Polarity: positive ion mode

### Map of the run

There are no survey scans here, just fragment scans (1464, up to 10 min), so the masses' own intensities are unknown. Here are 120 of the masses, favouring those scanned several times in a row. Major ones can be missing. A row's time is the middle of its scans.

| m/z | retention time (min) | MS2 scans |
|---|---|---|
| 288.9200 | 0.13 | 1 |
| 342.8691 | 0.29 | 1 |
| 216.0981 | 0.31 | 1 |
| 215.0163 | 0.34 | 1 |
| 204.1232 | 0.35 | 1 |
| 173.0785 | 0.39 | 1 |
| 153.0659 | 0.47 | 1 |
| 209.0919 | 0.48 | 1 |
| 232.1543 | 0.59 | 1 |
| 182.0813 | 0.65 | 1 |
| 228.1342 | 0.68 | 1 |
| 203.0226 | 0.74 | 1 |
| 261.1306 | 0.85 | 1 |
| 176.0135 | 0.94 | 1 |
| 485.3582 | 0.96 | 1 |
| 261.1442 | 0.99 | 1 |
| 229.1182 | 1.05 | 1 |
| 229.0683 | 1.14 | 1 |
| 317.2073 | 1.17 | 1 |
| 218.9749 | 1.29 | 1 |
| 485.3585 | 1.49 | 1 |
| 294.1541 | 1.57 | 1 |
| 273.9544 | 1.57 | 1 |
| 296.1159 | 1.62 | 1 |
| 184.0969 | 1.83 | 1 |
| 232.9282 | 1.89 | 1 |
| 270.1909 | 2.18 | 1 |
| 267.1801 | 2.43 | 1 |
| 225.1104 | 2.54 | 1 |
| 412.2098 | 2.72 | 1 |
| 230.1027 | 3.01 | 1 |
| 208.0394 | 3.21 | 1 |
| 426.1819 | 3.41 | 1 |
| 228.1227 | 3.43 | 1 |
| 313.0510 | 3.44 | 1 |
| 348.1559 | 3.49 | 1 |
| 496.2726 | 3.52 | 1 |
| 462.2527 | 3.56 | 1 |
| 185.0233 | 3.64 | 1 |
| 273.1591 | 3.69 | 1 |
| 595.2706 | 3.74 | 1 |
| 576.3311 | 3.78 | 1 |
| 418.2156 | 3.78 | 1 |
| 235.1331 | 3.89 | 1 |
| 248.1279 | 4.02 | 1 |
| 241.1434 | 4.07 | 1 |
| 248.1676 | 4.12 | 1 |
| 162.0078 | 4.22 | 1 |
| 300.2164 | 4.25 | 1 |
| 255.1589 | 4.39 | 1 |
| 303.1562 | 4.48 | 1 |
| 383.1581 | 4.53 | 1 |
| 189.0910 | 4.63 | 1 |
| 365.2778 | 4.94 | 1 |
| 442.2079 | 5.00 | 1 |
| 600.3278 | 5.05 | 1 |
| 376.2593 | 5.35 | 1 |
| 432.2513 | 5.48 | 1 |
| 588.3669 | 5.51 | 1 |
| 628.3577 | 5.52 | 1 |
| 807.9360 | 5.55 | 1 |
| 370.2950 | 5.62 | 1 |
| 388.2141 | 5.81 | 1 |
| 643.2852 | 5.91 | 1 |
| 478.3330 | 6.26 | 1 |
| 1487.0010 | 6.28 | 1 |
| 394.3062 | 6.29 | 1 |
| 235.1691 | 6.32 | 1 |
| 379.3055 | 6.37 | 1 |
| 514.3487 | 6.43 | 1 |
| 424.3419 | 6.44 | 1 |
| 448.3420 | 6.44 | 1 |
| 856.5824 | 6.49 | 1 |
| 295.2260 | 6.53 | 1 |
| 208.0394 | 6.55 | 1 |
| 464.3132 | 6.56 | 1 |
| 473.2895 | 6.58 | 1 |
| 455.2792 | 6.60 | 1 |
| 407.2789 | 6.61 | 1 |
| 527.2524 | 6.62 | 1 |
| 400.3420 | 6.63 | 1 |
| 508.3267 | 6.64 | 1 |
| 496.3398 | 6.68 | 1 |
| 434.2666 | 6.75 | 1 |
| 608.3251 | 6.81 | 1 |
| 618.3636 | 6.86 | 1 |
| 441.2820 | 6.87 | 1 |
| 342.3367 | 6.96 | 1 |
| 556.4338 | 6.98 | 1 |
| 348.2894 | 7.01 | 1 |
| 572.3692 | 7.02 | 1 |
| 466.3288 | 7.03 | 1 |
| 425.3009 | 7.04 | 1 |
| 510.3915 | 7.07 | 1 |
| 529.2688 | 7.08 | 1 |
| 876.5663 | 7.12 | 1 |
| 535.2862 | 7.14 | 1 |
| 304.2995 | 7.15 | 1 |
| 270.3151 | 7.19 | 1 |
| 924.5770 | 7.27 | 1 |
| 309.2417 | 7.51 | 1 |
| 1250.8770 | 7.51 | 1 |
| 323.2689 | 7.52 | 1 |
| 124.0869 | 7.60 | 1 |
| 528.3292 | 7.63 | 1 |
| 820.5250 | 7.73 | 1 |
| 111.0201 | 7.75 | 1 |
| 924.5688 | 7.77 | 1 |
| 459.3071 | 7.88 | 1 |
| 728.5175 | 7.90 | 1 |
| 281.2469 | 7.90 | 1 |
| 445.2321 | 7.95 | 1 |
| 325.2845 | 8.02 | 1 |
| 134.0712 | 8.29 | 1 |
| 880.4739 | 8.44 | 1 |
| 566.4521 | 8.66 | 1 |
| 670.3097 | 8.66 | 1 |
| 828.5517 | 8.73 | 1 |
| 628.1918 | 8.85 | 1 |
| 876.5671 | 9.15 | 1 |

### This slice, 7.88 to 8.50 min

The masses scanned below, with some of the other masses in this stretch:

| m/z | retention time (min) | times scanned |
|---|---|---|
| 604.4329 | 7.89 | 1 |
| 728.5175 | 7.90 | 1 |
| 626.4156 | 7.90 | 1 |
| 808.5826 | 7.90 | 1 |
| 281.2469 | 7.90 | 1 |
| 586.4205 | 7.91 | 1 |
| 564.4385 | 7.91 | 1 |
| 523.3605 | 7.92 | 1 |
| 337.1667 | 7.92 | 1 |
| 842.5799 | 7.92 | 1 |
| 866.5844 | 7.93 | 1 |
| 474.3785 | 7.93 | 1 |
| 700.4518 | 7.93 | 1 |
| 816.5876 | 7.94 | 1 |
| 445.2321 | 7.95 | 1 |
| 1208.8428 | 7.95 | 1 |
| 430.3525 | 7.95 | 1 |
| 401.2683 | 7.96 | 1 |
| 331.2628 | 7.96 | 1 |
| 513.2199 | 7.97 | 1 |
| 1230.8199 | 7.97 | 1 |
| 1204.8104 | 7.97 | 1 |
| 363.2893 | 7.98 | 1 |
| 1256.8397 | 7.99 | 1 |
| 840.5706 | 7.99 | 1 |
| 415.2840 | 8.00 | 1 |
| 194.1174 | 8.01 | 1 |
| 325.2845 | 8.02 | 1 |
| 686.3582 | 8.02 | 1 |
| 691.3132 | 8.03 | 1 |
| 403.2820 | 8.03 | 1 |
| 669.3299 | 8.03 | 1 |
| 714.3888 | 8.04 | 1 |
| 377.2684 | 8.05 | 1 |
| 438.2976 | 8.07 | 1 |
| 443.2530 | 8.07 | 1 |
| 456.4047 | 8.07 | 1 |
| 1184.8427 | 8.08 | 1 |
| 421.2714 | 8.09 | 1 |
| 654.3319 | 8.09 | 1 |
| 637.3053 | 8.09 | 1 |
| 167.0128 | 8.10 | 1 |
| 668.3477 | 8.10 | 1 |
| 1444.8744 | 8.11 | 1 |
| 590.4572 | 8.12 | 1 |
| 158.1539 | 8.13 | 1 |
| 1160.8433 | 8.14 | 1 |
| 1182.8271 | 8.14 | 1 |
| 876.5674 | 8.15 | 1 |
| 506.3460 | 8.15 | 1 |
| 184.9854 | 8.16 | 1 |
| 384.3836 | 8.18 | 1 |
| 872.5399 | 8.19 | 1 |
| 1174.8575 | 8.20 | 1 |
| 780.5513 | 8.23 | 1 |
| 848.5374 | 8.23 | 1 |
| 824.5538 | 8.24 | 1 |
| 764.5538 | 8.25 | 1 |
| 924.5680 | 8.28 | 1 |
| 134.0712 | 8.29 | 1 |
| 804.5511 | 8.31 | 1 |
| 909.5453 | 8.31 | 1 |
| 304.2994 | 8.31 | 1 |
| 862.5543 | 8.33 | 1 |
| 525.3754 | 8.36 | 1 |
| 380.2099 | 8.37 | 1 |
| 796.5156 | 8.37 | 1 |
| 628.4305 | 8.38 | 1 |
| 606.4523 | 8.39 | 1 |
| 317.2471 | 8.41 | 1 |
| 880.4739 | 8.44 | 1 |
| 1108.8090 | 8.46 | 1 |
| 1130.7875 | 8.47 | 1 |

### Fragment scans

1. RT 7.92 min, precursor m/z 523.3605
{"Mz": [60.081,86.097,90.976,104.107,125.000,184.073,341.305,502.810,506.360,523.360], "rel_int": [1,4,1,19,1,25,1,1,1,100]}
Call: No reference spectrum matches. No formula scored well. Small ions: 104.107 C5H14NO+, 86.097 C5H12N+. Possible markers: 104.107 (choline).

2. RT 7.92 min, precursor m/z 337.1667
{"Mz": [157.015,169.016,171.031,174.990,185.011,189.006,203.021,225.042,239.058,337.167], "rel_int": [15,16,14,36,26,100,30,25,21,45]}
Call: Reads as metal adduct ion. Estimated probability 0.88.

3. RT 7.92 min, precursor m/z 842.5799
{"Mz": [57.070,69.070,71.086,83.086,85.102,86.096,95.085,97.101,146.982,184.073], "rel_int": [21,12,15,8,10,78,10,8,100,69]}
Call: Tentative composition C46H87KNNaO6P+. This ion alone may not settle the call. Estimated probability 0.83.
Fragment ions: 57.070 C4H9+; 69.070 C5H9+; 71.086 C5H11+; 83.086 C6H11+; 85.102 C6H13+; 86.096 C5H12N+; 95.085 C7H11+; 97.101 C7H13+; 146.982 C2H5NaO4P+

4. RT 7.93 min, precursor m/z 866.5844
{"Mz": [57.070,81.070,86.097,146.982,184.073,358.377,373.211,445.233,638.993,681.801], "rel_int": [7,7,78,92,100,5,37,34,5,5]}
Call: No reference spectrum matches. No formula scored well. Small ions: 86.097 C5H12N+, 81.070 C6H9+, 57.070 C4H9+.

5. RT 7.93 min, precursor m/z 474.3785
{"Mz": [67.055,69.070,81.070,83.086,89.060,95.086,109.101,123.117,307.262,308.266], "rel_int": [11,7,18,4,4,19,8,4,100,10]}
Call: Composition C26H52NO6+; not identified further. May be an in-source fragment. Some main peaks are unassigned, so the spectrum may be mixed.

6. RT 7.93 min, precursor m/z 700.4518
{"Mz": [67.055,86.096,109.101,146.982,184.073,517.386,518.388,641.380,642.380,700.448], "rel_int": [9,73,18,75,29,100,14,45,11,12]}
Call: Likely the lipid PC 27:1;O (C35H68NO9P, [M+Na]+). Estimated probability 0.73.
Fragment ions: 67.055 C5H7+; 86.096 C5H12N+; 109.101 C8H13+; 146.982 C2H5NaO4P+; 517.386 C30H54NaO5+; 641.380 C32H59NaO9P+; 700.448 C35H68NNaO9P+ precursor

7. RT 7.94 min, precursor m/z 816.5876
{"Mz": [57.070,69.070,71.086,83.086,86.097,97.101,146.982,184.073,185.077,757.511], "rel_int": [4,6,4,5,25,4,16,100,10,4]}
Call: Tentative composition C46H84NNaO7P+. Estimated probability 0.57.
Fragment ions: 57.070 C4H9+; 69.070 C5H9+; 83.086 C6H11+; 86.097 C5H12N+; 97.101 C7H13+; 146.982 C2H5NaO4P+

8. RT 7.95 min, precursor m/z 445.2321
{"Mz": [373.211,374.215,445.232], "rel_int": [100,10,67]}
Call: Tentative composition C20H39NaO7P+. This scan alone may not settle the call. Estimated probability 0.70.
Fragment ions: 373.211 C17H35NaO5P+; 445.232 C20H39NaO7P+ precursor

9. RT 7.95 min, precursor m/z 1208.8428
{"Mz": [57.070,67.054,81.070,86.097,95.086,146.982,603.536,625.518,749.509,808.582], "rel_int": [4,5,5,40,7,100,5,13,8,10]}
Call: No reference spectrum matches. No formula scored well. Small ions: 95.086 C7H11+, 86.097 C5H12N+, 81.070 C6H9+, 67.054 C5H7+.

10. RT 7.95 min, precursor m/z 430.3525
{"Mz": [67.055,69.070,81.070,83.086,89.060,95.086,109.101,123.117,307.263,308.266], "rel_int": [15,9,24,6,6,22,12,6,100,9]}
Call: Composition C24H48NO5+; not identified further. Some main peaks are unassigned, so the spectrum may be mixed.

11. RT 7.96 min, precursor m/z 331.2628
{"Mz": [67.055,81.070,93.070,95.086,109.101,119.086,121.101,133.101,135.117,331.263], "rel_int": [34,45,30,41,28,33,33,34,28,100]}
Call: A weak lead: FA 22:4;O, C22H36O3, [M+H-H2O]+. Estimated probability 0.84.
Fragment ions: 67.055 C5H7+; 81.070 C6H9+; 93.070 C7H9+; 95.086 C7H11+; 109.101 C8H13+; 119.086 C9H11+; 121.101 C9H13+; 133.101 C10H13+; 135.117 C10H15+; 331.263 C22H35O2+ precursor

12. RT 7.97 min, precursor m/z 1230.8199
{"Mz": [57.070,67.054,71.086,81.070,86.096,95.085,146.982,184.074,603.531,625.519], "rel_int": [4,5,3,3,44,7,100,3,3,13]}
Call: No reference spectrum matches. No formula scored well. Small ions: 95.085 C7H11+, 86.096 C5H12N+, 67.054 C5H7+.

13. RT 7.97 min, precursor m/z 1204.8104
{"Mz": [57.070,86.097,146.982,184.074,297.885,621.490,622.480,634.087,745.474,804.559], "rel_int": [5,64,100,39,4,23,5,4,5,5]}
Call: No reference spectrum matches. No formula scored well. Small ions: 86.097 C5H12N+, 57.070 C4H9+.

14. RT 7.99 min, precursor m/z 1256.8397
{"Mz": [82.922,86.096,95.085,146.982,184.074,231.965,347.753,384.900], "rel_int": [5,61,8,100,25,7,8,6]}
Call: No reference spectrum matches. No formula scored well. Small ions: 95.085 C7H11+, 86.096 C5H12N+.

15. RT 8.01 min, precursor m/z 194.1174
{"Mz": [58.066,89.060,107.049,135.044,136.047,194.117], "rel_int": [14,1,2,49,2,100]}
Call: [M]+ of C11H16NO2; best candidate, uncertain: (4-carboxyphenyl)methyl-trimethylazanium, C[N+](C)(C)Cc1ccc(C(=O)O)cc1. Estimated probability 0.58.
Structure candidates for C11H16NO2 [M]+, most likely first: (4-carboxyphenyl)methyl-trimethylazanium, C[N+](C)(C)Cc1ccc(C(=O)O)cc1 58%; (3-carboxyphenyl)methyl-trimethylazanium, C[N+](C)(C)Cc1cccc(C(=O)O)c1 6%; other 36%
Fragment ions: 58.066 C3H8N+; 107.049 C7H7O+; 135.044 C8H7O2+; 194.117 C11H16NO2+ precursor

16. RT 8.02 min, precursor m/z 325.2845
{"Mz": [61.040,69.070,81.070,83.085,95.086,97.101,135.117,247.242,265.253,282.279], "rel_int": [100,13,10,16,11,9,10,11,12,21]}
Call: Tentatively N-carbamoyloctadec-9-enamide, CCCCCCCCC=CCCCCCCCC(=O)NC(N)=O or a related isomer (C19H36N2O2, [M+H]+). Estimated probability 0.61. Class: Carboximidic acids and derivatives.
Fragment ions: 69.070 C5H9+; 81.070 C6H9+; 83.085 C6H11+; 95.086 C7H11+; 97.101 C7H13+; 135.117 C10H15+; 247.242 C18H31+; 265.253 C18H33O+; 282.279 C18H36NO+

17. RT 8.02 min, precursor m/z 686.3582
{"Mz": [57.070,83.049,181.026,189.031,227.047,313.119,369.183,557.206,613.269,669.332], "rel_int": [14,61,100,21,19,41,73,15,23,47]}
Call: C34H58NO9P2+; most likely C34H54O9P2 as [M+NH4]+. No structure assigned. Estimated probability 0.79.
Fragment ions: 57.070 C4H9+; 83.049 C5H7O+; 181.026 C5H10O5P+; 189.031 C7H10O4P+; 227.047 C10H12O4P+; 313.119 C15H22O5P+; 369.183 C19H30O5P+; 557.206 C26H39O9P2+; 613.269 C30H47O9P2+; 669.332 C34H55O9P2+

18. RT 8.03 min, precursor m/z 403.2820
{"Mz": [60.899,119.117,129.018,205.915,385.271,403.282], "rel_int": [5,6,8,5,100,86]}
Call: Tentative composition C23H40NaO4+. Estimated probability 0.73.
Fragment ions: 129.018 C5H5O4+; 385.271 C23H38NaO3+; 403.282 C23H40NaO4+ precursor

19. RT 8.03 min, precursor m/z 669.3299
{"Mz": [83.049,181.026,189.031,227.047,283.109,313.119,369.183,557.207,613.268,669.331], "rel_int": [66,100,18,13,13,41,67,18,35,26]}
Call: Appears at about the same time as scan 17, and together they fit one molecule, C34H54O9P2, as [M+NH4]+ there and [M+H]+ here. That would make the ion C34H55O9P2+.
Structure candidates for C34H54O9P2 [M+H]+, most likely first: COP(=O)(OCC1(CO)COP(=O)(Oc2ccc(C(C)(C)C)cc2C(C)(C)C)OC1)Oc1ccc(C(C)(C)C)cc1C(C)(C)C (in silico) 19%; other 81%
Fragment ions: 83.049 C5H7O+; 181.026 C5H10O5P+; 189.031 C7H10O4P+; 227.047 C10H12O4P+; 283.109 C14H20O4P+; 313.119 C15H22O5P+; 369.183 C19H30O5P+; 557.207 C26H39O9P2+; 613.268 C30H47O9P2+; 669.331 C34H55O9P2+ precursor

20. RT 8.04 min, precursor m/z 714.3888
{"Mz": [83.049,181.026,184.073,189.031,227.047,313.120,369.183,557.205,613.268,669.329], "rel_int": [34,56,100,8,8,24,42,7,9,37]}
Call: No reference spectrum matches. Candidate ion formulas, none certain: C30H61NNaO16+ 0.11. Small ions: 83.049 C5H7O+.

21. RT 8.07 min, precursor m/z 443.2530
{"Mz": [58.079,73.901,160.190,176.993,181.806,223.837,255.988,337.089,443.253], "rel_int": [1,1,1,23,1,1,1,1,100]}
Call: Tentative composition C21H41NaO6P+. Estimated probability 0.81. Class: Glycerophospholipids.
Fragment ions: 176.993 C3H7NaO5P+; 443.253 C21H41NaO6P+ precursor

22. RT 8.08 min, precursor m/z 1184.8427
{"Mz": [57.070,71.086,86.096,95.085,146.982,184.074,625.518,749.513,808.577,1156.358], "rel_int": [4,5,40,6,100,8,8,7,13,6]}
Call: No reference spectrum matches. No formula scored well. Small ions: 95.085 C7H11+, 86.096 C5H12N+.

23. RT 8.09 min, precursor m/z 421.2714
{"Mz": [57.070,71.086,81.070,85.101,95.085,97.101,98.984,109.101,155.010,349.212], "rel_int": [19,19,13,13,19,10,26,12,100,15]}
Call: Tentative composition C21H42O6P+. Estimated probability 0.74. Class: Glycerophospholipids.
Structure candidates for C21H41O6P [M+H]+, most likely first: CPA(18:0/0:0), CCCCCCCCCCCCCCCCCC(=O)OCC1COP(=O)(O)O1 41%; other 59%
Fragment ions: 57.070 C4H9+; 71.086 C5H11+; 81.070 C6H9+; 85.101 C6H13+; 95.085 C7H11+; 97.101 C7H13+; 98.984 H4O4P+; 109.101 C8H13+; 155.010 C3H8O5P+

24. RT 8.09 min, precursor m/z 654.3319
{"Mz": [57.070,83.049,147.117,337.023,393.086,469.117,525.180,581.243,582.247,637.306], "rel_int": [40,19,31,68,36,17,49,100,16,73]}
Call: [M+NH4]+ of C33H50O8P2; best candidate, uncertain: CC(C)(C)c1ccc(OP2(=O)OCC3(CO2)COP(=O)(Oc2ccc(C(C)(C)C)cc2C(C)(C)C)OC3)c(C(C)(C)C)c1. Estimated probability 0.64. Class: Organic phosphoric acids and derivatives.
Structure candidates for C33H50O8P2 [M+NH4]+, most likely first: CC(C)(C)c1ccc(OP2(=O)OCC3(CO2)COP(=O)(Oc2ccc(C(C)(C)C)cc2C(C)(C)C)OC3)c(C(C)(C)C)c1 64%; other 36%
Fragment ions: 57.070 C4H9+; 83.049 C5H7O+; 147.117 C11H15+; 337.023 C11H15O8P2+; 393.086 C15H23O8P2+; 469.117 C21H27O8P2+; 525.180 C25H35O8P2+; 581.243 C29H43O8P2+; 637.306 C33H51O8P2+

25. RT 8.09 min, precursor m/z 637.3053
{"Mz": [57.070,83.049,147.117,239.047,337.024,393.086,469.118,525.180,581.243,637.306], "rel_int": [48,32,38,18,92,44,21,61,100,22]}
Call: Appears at about the same time as scan 24, and the two masses fit one molecule, C33H50O8P2, as [M+NH4]+ there and [M+H]+ here. The ion is then C33H51O8P2+.
Structure candidates for C33H50O8P2 [M+H]+, most likely first: CC(C)(C)c1ccc(OP2(=O)OCC3(CO2)COP(=O)(Oc2ccc(C(C)(C)C)cc2C(C)(C)C)OC3)c(C(C)(C)C)c1 49%; other 51%
Fragment ions: 57.070 C4H9+; 83.049 C5H7O+; 147.117 C11H15+; 239.047 C11H12O4P+; 337.024 C11H15O8P2+; 393.086 C15H23O8P2+; 469.118 C21H27O8P2+; 525.180 C25H35O8P2+; 581.243 C29H43O8P2+; 637.306 C33H51O8P2+ precursor

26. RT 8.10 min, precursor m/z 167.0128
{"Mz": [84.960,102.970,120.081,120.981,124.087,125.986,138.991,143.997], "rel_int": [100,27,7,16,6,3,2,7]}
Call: Reads as inorganic or metal-containing ion. Estimated probability 0.80.

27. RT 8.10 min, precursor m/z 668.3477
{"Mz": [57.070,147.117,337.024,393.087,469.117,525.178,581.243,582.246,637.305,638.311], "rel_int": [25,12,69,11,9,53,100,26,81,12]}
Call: Tentative composition C34H56NO8P2+. This ion alone may not settle the call. Estimated probability 0.77.
Fragment ions: 57.070 C4H9+; 147.117 C11H15+; 337.024 C11H15O8P2+; 393.087 C15H23O8P2+; 469.117 C21H27O8P2+; 525.178 C25H35O8P2+; 581.243 C29H43O8P2+; 637.305 C33H51O8P2+

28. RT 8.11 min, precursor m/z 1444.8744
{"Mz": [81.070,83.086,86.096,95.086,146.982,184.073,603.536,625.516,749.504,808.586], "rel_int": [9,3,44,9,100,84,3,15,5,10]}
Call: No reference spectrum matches. No formula scored well. Small ions: 95.086 C7H11+, 86.096 C5H12N+, 81.070 C6H9+.

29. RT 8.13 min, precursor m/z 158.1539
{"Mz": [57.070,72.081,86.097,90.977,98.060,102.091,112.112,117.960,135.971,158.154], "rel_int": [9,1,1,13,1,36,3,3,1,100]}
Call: C9H20NO+; most likely C9H19NO as [M+H]+. No structure assigned. Estimated probability 0.89.
Fragment ions: 57.070 C4H9+; 102.091 C5H12NO+; 112.112 C7H14N+; 158.154 C9H20NO+ precursor

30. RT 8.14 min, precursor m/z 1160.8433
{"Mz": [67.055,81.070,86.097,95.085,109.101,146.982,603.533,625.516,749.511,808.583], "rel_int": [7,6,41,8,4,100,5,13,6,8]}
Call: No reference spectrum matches. No formula scored well. Small ions: 95.085 C7H11+, 86.097 C5H12N+, 81.070 C6H9+, 67.055 C5H7+.

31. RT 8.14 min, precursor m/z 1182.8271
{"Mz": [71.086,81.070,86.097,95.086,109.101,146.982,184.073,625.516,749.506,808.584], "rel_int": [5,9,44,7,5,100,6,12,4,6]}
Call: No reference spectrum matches. No formula scored well. Small ions: 95.086 C7H11+, 86.097 C5H12N+, 81.070 C6H9+.

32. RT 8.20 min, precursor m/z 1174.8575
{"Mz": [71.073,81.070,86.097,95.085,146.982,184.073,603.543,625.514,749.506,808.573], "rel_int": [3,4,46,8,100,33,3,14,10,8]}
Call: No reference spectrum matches. No formula scored well. Small ions: 95.085 C7H11+, 86.097 C5H12N+.

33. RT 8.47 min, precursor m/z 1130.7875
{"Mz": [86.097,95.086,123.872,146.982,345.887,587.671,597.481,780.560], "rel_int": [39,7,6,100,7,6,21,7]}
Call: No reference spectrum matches. No formula scored well. Small ions: 95.086 C7H11+, 86.097 C5H12N+. Possible markers: 86.097 (leucine or isoleucine immonium).

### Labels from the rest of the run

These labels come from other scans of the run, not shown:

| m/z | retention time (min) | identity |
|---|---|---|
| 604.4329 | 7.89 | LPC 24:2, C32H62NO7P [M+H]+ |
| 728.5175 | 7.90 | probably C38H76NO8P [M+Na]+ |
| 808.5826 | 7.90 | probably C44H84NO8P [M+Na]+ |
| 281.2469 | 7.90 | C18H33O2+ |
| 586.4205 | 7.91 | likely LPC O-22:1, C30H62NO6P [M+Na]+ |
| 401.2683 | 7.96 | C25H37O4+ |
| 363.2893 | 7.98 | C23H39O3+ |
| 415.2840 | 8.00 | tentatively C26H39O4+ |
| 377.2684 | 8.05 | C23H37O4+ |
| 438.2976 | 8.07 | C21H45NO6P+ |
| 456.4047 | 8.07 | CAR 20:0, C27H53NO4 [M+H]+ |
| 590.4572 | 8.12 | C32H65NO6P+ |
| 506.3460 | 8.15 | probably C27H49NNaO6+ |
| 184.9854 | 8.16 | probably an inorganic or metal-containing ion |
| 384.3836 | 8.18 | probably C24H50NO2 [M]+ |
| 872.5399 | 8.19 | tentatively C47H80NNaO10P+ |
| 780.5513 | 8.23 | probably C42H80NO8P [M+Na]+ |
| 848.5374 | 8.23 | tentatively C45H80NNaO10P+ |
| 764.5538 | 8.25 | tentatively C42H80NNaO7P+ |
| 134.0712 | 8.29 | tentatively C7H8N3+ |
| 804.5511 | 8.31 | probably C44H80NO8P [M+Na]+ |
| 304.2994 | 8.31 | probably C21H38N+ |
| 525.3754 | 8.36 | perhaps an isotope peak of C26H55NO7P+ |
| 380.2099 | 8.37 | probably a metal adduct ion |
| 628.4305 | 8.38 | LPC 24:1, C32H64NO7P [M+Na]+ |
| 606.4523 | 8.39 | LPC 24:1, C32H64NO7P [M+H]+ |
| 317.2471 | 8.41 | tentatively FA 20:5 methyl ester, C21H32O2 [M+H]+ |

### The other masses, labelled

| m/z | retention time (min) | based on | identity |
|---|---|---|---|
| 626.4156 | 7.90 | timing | probably [M+Na]+ of the molecule that gives 604.4329 (LPC 24:2) |
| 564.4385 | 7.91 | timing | probably [M+H]+ of the molecule that gives 586.4205 (likely LPC O-22:1) |
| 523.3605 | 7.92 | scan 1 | unlabelled |
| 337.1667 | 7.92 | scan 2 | probably a metal adduct ion |
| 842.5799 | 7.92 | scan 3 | tentatively C46H87KNNaO6P+ |
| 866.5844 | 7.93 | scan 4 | unlabelled |
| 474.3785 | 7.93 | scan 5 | probably C26H52NO6+ (the spectrum may be mixed) |
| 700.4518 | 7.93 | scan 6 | likely PC 27:1;O, C35H68NO9P [M+Na]+ |
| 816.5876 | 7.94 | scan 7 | tentatively C46H84NNaO7P+ |
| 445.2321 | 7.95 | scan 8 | tentatively C20H39NaO7P+ |
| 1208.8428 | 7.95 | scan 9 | unlabelled |
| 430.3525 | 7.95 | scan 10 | probably C24H48NO5+ (the spectrum may be mixed) |
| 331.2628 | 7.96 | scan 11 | tentatively FA 22:4;O, C22H36O3 [M+H-H2O]+ |
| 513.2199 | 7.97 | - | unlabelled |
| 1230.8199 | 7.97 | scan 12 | unlabelled |
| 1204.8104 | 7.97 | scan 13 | unlabelled |
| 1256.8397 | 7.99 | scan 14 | unlabelled |
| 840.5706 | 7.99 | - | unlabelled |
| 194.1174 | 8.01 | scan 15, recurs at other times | tentatively (4-carboxyphenyl)methyl-trimethylazanium, C11H16NO2 [M]+, usually a lab contaminant (perhaps background, or a peak's tail) |
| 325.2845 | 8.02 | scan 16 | tentatively N-carbamoyloctadec-9-enamide or an isomer, C19H36N2O2 [M+H]+ |
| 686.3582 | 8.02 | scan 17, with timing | probably [M+NH4]+ of the molecule that gives 669.3299 (C34H54O9P2) |
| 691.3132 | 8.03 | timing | probably [M+Na]+ of the molecule that gives 669.3299 (C34H54O9P2) |
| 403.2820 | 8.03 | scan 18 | tentatively C23H40NaO4+ |
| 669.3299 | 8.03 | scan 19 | probably C34H54O9P2 [M+H]+ |
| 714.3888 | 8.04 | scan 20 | unlabelled |
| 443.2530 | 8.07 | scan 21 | tentatively C21H41NaO6P+ |
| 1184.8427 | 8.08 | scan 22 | unlabelled |
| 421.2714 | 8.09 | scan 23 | tentatively C21H42O6P+ |
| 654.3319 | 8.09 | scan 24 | tentatively CC(C)(C)c1ccc(OP2(=O)OCC3(CO2)COP(=O)(Oc2ccc(C(C)(C)C)cc2C(C)(C)C)OC3)c(C(C)(C)C)c1, C33H50O8P2 [M+NH4]+, usually a lab contaminant |
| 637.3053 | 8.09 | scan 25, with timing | probably [M+H]+ of the molecule that gives 654.3319 (C33H50O8P2), usually a lab contaminant |
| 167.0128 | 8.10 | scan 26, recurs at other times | probably an inorganic or metal-containing ion (perhaps background, or a peak's tail) |
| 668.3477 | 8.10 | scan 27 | tentatively C34H56NO8P2+ |
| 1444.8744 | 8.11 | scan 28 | unlabelled |
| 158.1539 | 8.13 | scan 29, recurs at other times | probably C9H19NO [M+H]+ (perhaps background, or a peak's tail) |
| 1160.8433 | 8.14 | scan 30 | unlabelled |
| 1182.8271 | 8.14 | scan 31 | unlabelled |
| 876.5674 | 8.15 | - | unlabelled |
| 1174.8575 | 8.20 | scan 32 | unlabelled |
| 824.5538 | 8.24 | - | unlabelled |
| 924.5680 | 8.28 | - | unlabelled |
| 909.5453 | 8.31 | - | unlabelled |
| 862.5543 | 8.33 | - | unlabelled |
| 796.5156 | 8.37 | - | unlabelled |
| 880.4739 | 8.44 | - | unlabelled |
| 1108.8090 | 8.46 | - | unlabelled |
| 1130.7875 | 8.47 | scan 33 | unlabelled |

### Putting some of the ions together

- At 7.89 min, 2 masses probably come from one molecule, LPC 24:2 (C32H62NO7P): 604.4329 [M+H]+ and 626.4156 [M+Na]+.
- At 7.91 min, 2 masses probably come from one molecule, likely LPC O-22:1 (C30H62NO6P): 586.4205 [M+Na]+ and 564.4385 [M+H]+.
- At 8.03 min, 3 masses probably come from one molecule, C34H54O9P2: 669.3299 [M+H]+, 691.3132 [M+Na]+ and 686.3582 [M+NH4]+.
- At 8.09 min, 2 masses probably come from one molecule, tentatively CC(C)(C)c1ccc(OP2(=O)OCC3(CO2)COP(=O)(Oc2ccc(C(C)(C)C)cc2C(C)(C)C)OC3)c(C(C)(C)C)c1 (C33H50O8P2), usually a lab contaminant: 654.3319 [M+NH4]+ and 637.3053 [M+H]+.